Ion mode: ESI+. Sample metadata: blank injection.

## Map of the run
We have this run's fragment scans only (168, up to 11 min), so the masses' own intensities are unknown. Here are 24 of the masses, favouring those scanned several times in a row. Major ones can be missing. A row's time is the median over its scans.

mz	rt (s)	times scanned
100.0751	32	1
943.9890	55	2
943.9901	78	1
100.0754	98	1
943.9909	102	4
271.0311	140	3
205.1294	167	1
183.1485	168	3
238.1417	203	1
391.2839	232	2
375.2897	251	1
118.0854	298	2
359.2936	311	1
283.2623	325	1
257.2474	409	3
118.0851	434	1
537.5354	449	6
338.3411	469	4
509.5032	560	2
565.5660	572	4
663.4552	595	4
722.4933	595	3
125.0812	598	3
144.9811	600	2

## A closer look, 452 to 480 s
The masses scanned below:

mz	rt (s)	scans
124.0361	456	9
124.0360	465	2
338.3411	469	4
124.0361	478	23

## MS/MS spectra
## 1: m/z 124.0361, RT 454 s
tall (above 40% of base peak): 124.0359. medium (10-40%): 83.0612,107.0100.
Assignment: Ion formula probably C4H7NNaO2+. A better scan would help confirm this.

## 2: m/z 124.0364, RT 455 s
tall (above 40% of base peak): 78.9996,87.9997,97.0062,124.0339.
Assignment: Ion formula probably C4H7NNaO2+. A better scan would help confirm this.

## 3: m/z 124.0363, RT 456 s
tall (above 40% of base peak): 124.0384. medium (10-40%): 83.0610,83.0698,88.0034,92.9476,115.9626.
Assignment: Ion formula probably C4H7NNaO2+. A better scan would help confirm this.

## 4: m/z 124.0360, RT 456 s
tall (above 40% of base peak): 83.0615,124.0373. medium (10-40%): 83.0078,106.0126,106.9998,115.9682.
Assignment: Ion formula probably C4H7NNaO2+. A better scan would help confirm this.

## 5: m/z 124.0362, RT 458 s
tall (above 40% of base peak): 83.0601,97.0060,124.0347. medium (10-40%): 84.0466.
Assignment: Ion formula probably C4H7NNaO2+. A better scan would help confirm this.

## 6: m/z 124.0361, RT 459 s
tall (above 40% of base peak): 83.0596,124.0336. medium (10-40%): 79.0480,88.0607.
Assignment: Ion formula probably C4H7NNaO2+. A better scan would help confirm this.

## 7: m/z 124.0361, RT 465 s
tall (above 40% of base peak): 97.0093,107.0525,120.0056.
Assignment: Ion formula probably C4H7NNaO2+. A better scan would help confirm this.

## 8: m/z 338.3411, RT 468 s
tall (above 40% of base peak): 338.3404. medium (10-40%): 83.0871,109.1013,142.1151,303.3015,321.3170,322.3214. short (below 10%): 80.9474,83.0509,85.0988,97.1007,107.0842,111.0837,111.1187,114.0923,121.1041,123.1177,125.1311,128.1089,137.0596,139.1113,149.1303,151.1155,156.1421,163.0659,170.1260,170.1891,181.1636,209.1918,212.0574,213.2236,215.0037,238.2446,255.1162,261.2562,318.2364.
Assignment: A weak lead: FA 22:1 amide, C22H43NO, [M+H]+.

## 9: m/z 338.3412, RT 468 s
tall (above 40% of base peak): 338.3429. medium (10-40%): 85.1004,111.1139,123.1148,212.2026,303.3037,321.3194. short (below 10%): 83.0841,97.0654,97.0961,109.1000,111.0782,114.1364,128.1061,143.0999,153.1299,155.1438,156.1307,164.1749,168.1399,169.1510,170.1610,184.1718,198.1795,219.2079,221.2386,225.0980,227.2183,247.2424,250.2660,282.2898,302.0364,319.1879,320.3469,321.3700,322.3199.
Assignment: Ion formula probably C22H44NO+.

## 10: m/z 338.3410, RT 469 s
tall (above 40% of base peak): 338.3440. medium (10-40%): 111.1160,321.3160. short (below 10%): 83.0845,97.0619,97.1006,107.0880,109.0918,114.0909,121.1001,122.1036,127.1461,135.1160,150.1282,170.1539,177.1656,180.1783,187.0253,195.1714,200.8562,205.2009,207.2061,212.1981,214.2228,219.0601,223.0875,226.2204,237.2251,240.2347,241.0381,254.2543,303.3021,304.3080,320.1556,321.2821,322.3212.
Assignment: Probably FA 22:1 amide, C22H43NO, as [M+H]+.

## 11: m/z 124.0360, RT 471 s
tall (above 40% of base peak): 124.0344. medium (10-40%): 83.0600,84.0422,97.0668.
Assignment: Ion formula probably C4H7NNaO2+. A better scan would help confirm this.

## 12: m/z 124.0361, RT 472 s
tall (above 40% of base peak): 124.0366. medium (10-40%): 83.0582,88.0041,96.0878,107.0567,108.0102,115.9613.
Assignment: Ion formula probably C4H7NNaO2+. A better scan would help confirm this.

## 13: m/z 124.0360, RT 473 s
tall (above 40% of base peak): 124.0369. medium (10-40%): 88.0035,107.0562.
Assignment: Ion formula probably C4H7NNaO2+. A better scan would help confirm this.

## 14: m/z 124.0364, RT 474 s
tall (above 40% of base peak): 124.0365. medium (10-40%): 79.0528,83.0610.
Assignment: Ion formula probably C4H7NNaO2+. A better scan would help confirm this.

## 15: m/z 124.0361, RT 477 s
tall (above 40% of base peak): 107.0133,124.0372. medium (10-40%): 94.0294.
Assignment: Ion formula probably C4H7NNaO2+. A better scan would help confirm this.

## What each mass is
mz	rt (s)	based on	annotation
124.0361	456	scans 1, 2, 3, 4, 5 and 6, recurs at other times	tentatively C4H7NNaO2+ (perhaps background, or a peak's tail)
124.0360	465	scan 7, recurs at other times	tentatively C4H7NNaO2+ (perhaps background, or a peak's tail)
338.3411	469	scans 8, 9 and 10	likely FA 22:1 amide, C22H43NO [M+H]+, usually a lab contaminant
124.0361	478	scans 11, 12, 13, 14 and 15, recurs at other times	tentatively C4H7NNaO2+ (perhaps background, or a peak's tail)